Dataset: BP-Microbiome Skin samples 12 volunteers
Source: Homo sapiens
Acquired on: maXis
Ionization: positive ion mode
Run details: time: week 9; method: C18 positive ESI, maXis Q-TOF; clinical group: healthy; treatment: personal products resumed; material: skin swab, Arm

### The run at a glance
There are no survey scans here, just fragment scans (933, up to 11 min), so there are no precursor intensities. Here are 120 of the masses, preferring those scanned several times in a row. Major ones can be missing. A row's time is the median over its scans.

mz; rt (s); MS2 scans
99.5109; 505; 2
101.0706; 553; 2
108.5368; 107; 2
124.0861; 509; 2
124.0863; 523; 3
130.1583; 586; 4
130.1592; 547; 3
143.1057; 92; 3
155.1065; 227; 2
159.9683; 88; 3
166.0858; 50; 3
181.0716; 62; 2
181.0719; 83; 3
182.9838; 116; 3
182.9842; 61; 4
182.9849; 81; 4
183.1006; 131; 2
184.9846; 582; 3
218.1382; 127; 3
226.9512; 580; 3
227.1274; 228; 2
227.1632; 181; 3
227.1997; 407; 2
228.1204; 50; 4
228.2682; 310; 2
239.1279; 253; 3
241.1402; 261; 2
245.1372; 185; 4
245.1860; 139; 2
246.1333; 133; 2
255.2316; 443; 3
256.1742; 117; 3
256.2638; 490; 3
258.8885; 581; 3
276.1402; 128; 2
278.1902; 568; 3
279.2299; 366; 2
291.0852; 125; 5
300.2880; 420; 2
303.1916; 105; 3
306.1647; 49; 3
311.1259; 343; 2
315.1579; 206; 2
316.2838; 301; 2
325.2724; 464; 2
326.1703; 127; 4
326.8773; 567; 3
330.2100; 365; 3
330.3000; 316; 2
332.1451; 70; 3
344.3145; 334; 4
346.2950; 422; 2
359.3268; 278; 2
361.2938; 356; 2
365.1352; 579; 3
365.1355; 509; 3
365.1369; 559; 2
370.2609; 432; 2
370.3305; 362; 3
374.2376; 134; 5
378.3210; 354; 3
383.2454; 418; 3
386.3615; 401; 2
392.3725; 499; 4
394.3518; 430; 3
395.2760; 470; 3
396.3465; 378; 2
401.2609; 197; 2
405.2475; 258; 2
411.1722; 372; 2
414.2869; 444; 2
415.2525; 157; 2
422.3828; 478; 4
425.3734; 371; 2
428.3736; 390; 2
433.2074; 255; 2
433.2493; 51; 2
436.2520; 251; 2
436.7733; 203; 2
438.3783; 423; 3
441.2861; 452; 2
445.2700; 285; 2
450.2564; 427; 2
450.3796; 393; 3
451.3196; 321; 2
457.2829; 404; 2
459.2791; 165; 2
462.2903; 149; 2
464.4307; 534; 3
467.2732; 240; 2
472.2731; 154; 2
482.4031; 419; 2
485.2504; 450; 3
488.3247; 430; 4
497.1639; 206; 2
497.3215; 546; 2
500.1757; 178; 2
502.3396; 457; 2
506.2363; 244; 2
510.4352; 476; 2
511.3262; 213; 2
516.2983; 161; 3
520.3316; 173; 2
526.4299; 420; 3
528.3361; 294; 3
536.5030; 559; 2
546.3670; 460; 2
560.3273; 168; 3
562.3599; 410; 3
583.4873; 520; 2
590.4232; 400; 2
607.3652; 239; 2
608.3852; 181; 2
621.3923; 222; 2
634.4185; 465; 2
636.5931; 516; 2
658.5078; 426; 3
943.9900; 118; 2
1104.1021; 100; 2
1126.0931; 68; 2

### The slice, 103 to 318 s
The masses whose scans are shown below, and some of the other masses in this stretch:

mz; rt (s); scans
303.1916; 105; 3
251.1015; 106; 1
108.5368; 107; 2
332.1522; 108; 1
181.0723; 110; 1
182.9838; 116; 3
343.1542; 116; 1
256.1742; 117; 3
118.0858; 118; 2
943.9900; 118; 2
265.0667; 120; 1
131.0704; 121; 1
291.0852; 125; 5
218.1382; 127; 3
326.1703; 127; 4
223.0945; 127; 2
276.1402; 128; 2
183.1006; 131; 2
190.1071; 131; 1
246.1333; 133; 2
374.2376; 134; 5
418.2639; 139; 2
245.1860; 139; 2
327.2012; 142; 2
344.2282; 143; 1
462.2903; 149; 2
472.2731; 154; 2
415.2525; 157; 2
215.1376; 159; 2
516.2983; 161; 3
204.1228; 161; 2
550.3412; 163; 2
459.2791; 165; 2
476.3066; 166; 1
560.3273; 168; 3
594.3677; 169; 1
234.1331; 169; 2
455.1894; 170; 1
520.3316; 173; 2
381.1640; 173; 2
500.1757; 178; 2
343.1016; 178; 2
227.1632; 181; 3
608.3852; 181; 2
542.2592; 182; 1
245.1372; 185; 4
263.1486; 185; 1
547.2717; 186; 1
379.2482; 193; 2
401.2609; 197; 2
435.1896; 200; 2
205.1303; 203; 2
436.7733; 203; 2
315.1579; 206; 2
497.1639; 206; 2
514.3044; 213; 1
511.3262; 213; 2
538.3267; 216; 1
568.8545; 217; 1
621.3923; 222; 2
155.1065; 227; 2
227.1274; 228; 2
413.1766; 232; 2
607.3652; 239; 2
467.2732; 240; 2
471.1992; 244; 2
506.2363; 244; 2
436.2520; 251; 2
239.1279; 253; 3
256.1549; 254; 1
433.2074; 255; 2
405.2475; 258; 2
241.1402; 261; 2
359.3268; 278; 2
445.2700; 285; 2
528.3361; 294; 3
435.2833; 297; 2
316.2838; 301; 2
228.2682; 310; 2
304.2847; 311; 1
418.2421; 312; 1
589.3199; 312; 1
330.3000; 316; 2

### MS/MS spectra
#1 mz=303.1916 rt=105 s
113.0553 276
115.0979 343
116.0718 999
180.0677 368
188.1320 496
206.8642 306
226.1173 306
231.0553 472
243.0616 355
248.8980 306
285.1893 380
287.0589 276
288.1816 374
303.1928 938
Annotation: Low-mass fragments fit 116.0718 C5H10NO2+. No confident formula. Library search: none.

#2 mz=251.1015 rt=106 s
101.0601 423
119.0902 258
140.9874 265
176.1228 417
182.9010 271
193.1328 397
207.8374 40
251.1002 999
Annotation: Ion formula probably C10H16N2NaO4+. This ion alone may not settle the call.

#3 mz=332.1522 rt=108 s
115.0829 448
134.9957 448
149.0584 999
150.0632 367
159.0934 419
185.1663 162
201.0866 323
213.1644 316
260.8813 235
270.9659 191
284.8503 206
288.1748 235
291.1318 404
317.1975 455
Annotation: Ion formula probably C18H22NO5+. A better scan would help confirm this. Much of the strong signal is not assigned to this ion.

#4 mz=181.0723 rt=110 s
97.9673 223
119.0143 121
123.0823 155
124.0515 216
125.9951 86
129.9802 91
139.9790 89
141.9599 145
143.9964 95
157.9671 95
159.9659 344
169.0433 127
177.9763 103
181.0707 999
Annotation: Likely inorganic or metal-containing ion. A better scan would help confirm this.

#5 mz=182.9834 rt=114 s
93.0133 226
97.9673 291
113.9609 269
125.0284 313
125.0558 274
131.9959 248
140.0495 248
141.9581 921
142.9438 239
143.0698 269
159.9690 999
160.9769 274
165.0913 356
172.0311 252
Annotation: Likely inorganic or metal-containing ion. A better scan would help confirm this.

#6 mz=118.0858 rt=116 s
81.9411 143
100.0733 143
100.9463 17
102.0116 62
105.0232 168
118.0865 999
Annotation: Ion formula probably C5H12NO2+.

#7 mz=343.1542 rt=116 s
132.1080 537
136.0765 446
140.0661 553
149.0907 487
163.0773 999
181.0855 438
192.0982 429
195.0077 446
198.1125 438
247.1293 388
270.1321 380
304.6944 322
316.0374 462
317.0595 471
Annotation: Ion formula probably C20H23O5+. A better scan would help confirm this. Much of the strong signal is not assigned to this ion.

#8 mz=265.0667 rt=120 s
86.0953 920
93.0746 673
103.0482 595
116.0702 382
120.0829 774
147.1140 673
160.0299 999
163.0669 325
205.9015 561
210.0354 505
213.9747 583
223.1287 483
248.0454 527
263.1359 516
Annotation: Low-mass fragments fit 86.0953 C5H12N+. Often a marker: 86.0953 (leucine or isoleucine immonium); isomers are possible. No confident formula. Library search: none.

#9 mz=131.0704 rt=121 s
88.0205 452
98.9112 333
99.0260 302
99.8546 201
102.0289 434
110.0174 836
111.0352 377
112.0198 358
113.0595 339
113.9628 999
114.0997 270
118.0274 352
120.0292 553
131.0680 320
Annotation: Ion formula probably C6H11O3+. Much of the strong signal is not assigned to this ion.

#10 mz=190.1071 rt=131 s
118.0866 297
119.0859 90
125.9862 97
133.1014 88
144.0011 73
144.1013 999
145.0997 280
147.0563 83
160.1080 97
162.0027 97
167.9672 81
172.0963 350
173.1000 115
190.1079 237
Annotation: Composition C8H16NO4+; not identified further.
Fragment ions:
- 190.1079: precursor
- 172.0963: C8H14NO3+
- 144.1013: C7H14NO2+
- 118.0866: C5H12NO2+

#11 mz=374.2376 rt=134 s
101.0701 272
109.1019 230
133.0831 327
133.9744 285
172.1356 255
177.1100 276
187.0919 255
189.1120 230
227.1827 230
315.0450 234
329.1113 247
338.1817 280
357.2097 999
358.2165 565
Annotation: Losses from the precursor: NH3 to 357.2097. Low-mass fragments fit 109.1019 C8H13+, 101.0701 C4H9N2O+. No confident formula. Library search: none.

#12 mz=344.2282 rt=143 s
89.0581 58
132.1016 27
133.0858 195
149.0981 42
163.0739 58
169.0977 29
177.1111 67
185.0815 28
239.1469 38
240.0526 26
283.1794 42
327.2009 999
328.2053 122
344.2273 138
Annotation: C14H30O8, seen as [M+NH4]+; assigned to heptaethylene glycol, OCCOCCOCCOCCOCCOCCOCCO. Likely class: Organooxygen compounds.
Fragment ions:
- 344.2273: precursor
- 327.2009: C14H31O8+
- 177.1111: C8H17O4+
- 163.0739: C10H11O2+
- 133.0858: C6H13O3+
Structure candidates for C14H30O8 [M+NH4]+, most likely first:
- heptaethylene glycol, OCCOCCOCCOCCOCCOCCOCCO 0.92
- not listed 0.08

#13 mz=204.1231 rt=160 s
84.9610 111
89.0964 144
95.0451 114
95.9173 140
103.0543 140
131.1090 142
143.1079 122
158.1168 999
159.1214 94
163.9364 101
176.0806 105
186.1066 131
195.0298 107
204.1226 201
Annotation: Composition C9H18NO4+; not identified further.
Fragment ions:
- 204.1226: precursor
- 158.1168: C8H16NO2+
- 143.1079: C8H15O2+
- 103.0543: C8H7+
- 89.0964: C5H13O+

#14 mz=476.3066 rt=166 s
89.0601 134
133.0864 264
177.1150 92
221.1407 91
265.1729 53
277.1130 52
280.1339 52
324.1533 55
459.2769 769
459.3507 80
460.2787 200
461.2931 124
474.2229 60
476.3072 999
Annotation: Likely decaethylene glycol, OCCOCCOCCOCCOCCOCCOCCOCCOCCOCCO (C20H42O11, [M+NH4]+). Likely class: Organooxygen compounds.
Fragment ions:
- 476.3072: precursor
- 459.2769: C20H43O11+
- 133.0864: C6H13O3+
- 89.0601: C4H9O2+
Structure candidates for C20H42O11 [M+NH4]+, most likely first:
- decaethylene glycol, OCCOCCOCCOCCOCCOCCOCCOCCOCCOCCO 0.83
- not listed 0.17

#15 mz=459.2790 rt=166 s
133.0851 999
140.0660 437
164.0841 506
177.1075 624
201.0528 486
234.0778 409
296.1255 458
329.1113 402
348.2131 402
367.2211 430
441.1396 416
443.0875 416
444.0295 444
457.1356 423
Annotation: Comes out with scan 14, and together they fit one molecule, C20H42O11, as [M+NH4]+ there and [M+H]+ here. So this ion is probably C20H43O11+.

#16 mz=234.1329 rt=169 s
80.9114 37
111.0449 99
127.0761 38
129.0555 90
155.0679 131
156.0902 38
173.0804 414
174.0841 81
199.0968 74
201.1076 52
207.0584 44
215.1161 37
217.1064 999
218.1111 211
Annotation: Composition C10H20NO5+; not identified further.
Fragment ions:
- 217.1064: C10H17O5+
- 199.0968: C10H15O4+
- 173.0804: C8H13O4+
- 129.0555: C6H9O3+
- 111.0449: C6H7O2+

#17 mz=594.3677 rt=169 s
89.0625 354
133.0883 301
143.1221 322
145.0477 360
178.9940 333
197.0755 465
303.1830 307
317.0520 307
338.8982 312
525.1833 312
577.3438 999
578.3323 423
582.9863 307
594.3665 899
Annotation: Ion formula probably C26H52N5O10+. This ion alone may not settle the call.
Fragment ions:
- 594.3665: precursor
- 577.3438: C26H49N4O10+
- 197.0755: C5H13N2O6+
- 178.9940: C3H3N2O7+

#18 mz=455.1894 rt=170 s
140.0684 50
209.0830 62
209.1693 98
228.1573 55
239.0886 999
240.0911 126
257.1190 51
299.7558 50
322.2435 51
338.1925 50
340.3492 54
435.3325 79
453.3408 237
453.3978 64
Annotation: Likely Lactone G (AA-DEG), O=C1CCCCC(=O)OCCOCCO1 (C10H16O5, [2M+Na]+). This ion alone may not settle the call.
Fragment ions:
- 239.0886: C10H16NaO5+

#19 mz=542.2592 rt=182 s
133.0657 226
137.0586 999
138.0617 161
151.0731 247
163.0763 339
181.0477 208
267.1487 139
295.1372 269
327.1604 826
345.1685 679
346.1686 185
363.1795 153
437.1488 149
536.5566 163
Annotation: C26H40NO11+; most likely C26H36O11 as [M+NH4]+. No structure assigned.
Fragment ions:
- 363.1795: C20H27O6+
- 346.1686: C12H28NO10+
- 345.1685: C20H25O5+
- 295.1372: C12H23O8+
- 181.0477: C9H9O4+
- 163.0763: C10H11O2+
- 137.0586: C8H9O2+
- 133.0657: C9H9O+

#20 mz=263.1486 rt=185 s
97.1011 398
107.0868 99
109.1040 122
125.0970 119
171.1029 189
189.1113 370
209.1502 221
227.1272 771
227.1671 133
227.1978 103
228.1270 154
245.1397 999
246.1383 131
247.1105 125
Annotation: C12H23O6+; most likely C12H22O6 as [M+H]+. No structure assigned. Likely class: Hydroxy acids and derivatives.
Fragment ions:
- 245.1397: C12H21O5+
- 227.1272: C12H19O4+
- 189.1113: C9H17O4+
- 171.1029: C9H15O3+
- 125.0970: C8H13O+
- 107.0868: C8H11+
- 97.1011: C7H13+

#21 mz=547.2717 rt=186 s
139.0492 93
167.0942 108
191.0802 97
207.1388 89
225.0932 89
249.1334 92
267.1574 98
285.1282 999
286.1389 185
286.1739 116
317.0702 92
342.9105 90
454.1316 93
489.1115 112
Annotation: Appears at about the same time as scan 20, and together they fit one molecule, C12H22O6, as [M+H]+ there and [2M+Na]+ here. That would make the ion C24H44NaO12+.
Fragment ions:
- 317.0702: C9H17O12+
- 249.1334: C11H21O6+
- 207.1388: C13H19O2+

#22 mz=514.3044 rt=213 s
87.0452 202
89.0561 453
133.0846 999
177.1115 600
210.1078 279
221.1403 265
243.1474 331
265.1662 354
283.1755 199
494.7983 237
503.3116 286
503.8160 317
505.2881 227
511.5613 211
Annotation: Low-mass fragments fit 87.0452 C4H7O2+. No confident formula. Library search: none.

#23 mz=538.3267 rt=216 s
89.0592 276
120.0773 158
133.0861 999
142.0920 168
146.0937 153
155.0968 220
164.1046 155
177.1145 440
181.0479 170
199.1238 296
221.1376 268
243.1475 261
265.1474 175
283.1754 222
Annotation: Low-mass fragments fit 89.0592 C4H9O2+. Often a marker: 89.0592 (polyethylene glycol unit); isomers are possible. No confident formula. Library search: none.

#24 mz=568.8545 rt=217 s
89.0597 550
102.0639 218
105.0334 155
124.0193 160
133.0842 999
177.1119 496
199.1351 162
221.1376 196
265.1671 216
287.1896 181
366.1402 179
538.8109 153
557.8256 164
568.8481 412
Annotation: Low-mass fragments fit 89.0597 C4H9O2+. Often a marker: 89.0597 (polyethylene glycol unit); isomers are possible. No confident formula. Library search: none.

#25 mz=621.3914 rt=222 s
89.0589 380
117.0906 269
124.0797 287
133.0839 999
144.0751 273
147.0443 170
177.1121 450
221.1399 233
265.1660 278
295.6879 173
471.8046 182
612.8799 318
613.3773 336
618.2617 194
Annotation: Low-mass fragments fit 144.0751 C5H10N3O2+, 89.0589 C4H9O2+. Often a marker: 89.0589 (polyethylene glycol unit); isomers are possible. No confident formula. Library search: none.

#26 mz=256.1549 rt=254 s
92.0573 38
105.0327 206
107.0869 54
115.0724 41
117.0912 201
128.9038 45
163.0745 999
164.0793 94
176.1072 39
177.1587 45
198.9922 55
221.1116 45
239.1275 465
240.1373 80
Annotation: C13H22NO4+; most likely C13H18O4 as [M+NH4]+. No structure assigned. Likely class: Benzene and substituted derivatives.
Fragment ions:
- 239.1275: C13H19O4+
- 163.0745: C10H11O2+
- 117.0912: C6H13O2+
- 105.0327: C7H5O+

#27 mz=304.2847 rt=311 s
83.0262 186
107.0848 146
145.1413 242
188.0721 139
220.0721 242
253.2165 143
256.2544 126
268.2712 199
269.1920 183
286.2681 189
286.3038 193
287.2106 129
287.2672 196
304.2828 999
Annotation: Ion formula probably C17H38NO3+. A better scan would help confirm this. Much of the strong signal is not assigned to this ion.

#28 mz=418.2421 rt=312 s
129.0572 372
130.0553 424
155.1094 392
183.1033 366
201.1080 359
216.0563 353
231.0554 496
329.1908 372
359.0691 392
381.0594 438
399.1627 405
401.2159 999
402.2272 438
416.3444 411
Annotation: Ion formula probably C20H36NO8+. This spectrum alone may not be enough to confirm it. Much of the strong signal is not assigned to this ion.

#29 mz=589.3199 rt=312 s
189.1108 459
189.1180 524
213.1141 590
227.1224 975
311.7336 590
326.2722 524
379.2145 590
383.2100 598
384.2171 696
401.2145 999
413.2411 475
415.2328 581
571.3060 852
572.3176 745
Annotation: Ion formula probably C29H49O12+. This ion alone may not settle the call.

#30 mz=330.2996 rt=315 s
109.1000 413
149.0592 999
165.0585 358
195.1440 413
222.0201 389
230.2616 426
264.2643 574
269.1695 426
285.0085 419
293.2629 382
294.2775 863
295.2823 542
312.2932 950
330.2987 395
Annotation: Ion formula probably C19H40NO3+. Much of the strong signal is not assigned to this ion.

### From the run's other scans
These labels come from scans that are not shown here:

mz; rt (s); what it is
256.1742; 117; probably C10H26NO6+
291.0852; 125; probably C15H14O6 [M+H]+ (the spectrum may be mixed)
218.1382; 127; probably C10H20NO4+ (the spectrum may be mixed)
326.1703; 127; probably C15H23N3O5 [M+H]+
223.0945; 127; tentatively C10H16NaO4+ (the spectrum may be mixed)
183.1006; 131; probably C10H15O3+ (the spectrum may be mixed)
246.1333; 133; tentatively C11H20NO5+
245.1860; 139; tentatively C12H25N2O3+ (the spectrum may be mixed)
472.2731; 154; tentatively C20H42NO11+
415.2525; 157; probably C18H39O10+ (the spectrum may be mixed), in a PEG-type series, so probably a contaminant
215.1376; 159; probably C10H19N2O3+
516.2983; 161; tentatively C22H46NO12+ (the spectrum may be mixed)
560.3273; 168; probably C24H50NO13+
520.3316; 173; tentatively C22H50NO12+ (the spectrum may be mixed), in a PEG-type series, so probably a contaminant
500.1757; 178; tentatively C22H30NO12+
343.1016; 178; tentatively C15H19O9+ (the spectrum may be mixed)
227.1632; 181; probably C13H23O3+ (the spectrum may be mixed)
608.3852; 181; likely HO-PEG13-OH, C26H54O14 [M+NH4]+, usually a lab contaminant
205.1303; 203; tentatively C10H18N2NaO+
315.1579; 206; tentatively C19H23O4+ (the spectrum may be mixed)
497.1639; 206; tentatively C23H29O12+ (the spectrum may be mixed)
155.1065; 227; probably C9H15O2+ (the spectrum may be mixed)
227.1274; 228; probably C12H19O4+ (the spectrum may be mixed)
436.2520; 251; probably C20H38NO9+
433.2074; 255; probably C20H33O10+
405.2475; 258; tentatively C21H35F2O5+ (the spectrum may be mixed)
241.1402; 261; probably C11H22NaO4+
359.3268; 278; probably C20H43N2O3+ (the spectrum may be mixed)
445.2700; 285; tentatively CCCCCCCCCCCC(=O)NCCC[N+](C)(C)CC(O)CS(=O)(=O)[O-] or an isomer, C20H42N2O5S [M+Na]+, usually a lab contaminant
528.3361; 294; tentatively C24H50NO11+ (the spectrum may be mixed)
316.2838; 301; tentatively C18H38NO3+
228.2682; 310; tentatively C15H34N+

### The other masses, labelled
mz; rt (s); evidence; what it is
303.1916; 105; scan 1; no label
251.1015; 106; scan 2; tentatively C10H16N2NaO4+
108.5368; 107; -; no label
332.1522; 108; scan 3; tentatively C18H22NO5+ (the spectrum may be mixed)
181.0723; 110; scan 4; probably an inorganic or metal-containing ion
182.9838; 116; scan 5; probably an inorganic or metal-containing ion
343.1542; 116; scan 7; tentatively C20H23O5+ (the spectrum may be mixed)
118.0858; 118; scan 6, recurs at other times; tentatively C5H12NO2+ (perhaps background, or a peak's tail)
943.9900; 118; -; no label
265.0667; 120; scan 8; no label
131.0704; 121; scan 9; tentatively C6H11O3+ (the spectrum may be mixed)
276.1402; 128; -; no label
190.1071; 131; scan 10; C8H16NO4+
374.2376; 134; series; probably an ethoxylated polymer, in a series 44.026 Da apart in neutral mass
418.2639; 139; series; probably an ethoxylated polymer, in a series 44.026 Da apart in neutral mass
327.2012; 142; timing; probably [M+H]+ of the molecule that gives 344.2282 (heptaethylene glycol), usually a lab contaminant
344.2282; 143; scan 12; heptaethylene glycol, C14H30O8 [M+NH4]+, usually a lab contaminant
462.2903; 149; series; probably an ethoxylated polymer, in a series 44.026 Da apart in neutral mass
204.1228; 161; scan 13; C9H18NO4+
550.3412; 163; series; probably an ethoxylated polymer, in a series 44.026 Da apart in neutral mass
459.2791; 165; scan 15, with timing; probably [M+H]+ of the molecule that gives 476.3066 (likely decaethylene glycol), usually a lab contaminant
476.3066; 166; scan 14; likely decaethylene glycol, C20H42O11 [M+NH4]+, usually a lab contaminant
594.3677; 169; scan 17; tentatively C26H52N5O10+
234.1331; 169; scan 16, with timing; probably [M+NH4]+ of the molecule that gives 455.1894 (likely Lactone G (AA-DEG)), usually a lab contaminant
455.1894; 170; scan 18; likely Lactone G (AA-DEG), C10H16O5 [2M+Na]+, usually a lab contaminant
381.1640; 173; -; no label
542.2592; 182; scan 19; probably C26H36O11 [M+NH4]+
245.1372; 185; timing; probably [M+H-H2O]+ of the molecule that gives 263.1486 (C12H22O6)
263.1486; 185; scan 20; probably C12H22O6 [M+H]+
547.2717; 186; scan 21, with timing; probably [2M+Na]+ of the molecule that gives 263.1486 (C12H22O6)
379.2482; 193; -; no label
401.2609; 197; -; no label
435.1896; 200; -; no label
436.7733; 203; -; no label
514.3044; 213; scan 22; no label
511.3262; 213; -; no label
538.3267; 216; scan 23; no label
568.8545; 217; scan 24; no label
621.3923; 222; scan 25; no label
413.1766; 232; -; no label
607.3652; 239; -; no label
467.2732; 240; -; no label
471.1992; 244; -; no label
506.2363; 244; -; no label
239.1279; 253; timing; probably [M+H]+ of the molecule that gives 256.1549 (C13H18O4)
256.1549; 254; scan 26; probably C13H18O4 [M+NH4]+
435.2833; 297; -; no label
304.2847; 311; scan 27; tentatively C17H38NO3+ (the spectrum may be mixed)
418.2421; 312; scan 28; tentatively C20H36NO8+ (the spectrum may be mixed)
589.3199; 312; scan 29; tentatively C29H49O12+
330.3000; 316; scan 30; tentatively C19H40NO3+ (the spectrum may be mixed)

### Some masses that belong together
- At 143 s, 2 masses probably come from one molecule, heptaethylene glycol (C14H30O8), usually a lab contaminant: 344.2282 [M+NH4]+ and 327.2012 [M+H]+.
- At 166 s, 2 masses probably come from one molecule, likely decaethylene glycol (C20H42O11), usually a lab contaminant: 476.3066 [M+NH4]+ and 459.2791 [M+H]+.
- At 170 s, 2 masses probably come from one molecule, likely Lactone G (AA-DEG) (C10H16O5), usually a lab contaminant: 455.1894 [2M+Na]+ and 234.1331 [M+NH4]+.
- At 185 s, 3 masses probably come from one molecule, C12H22O6: 263.1486 [M+H]+, 245.1372 [M+H-H2O]+ and 547.2717 [2M+Na]+.
- At 254 s, 2 masses probably come from one molecule, C13H18O4: 256.1549 [M+NH4]+ and 239.1279 [M+H]+.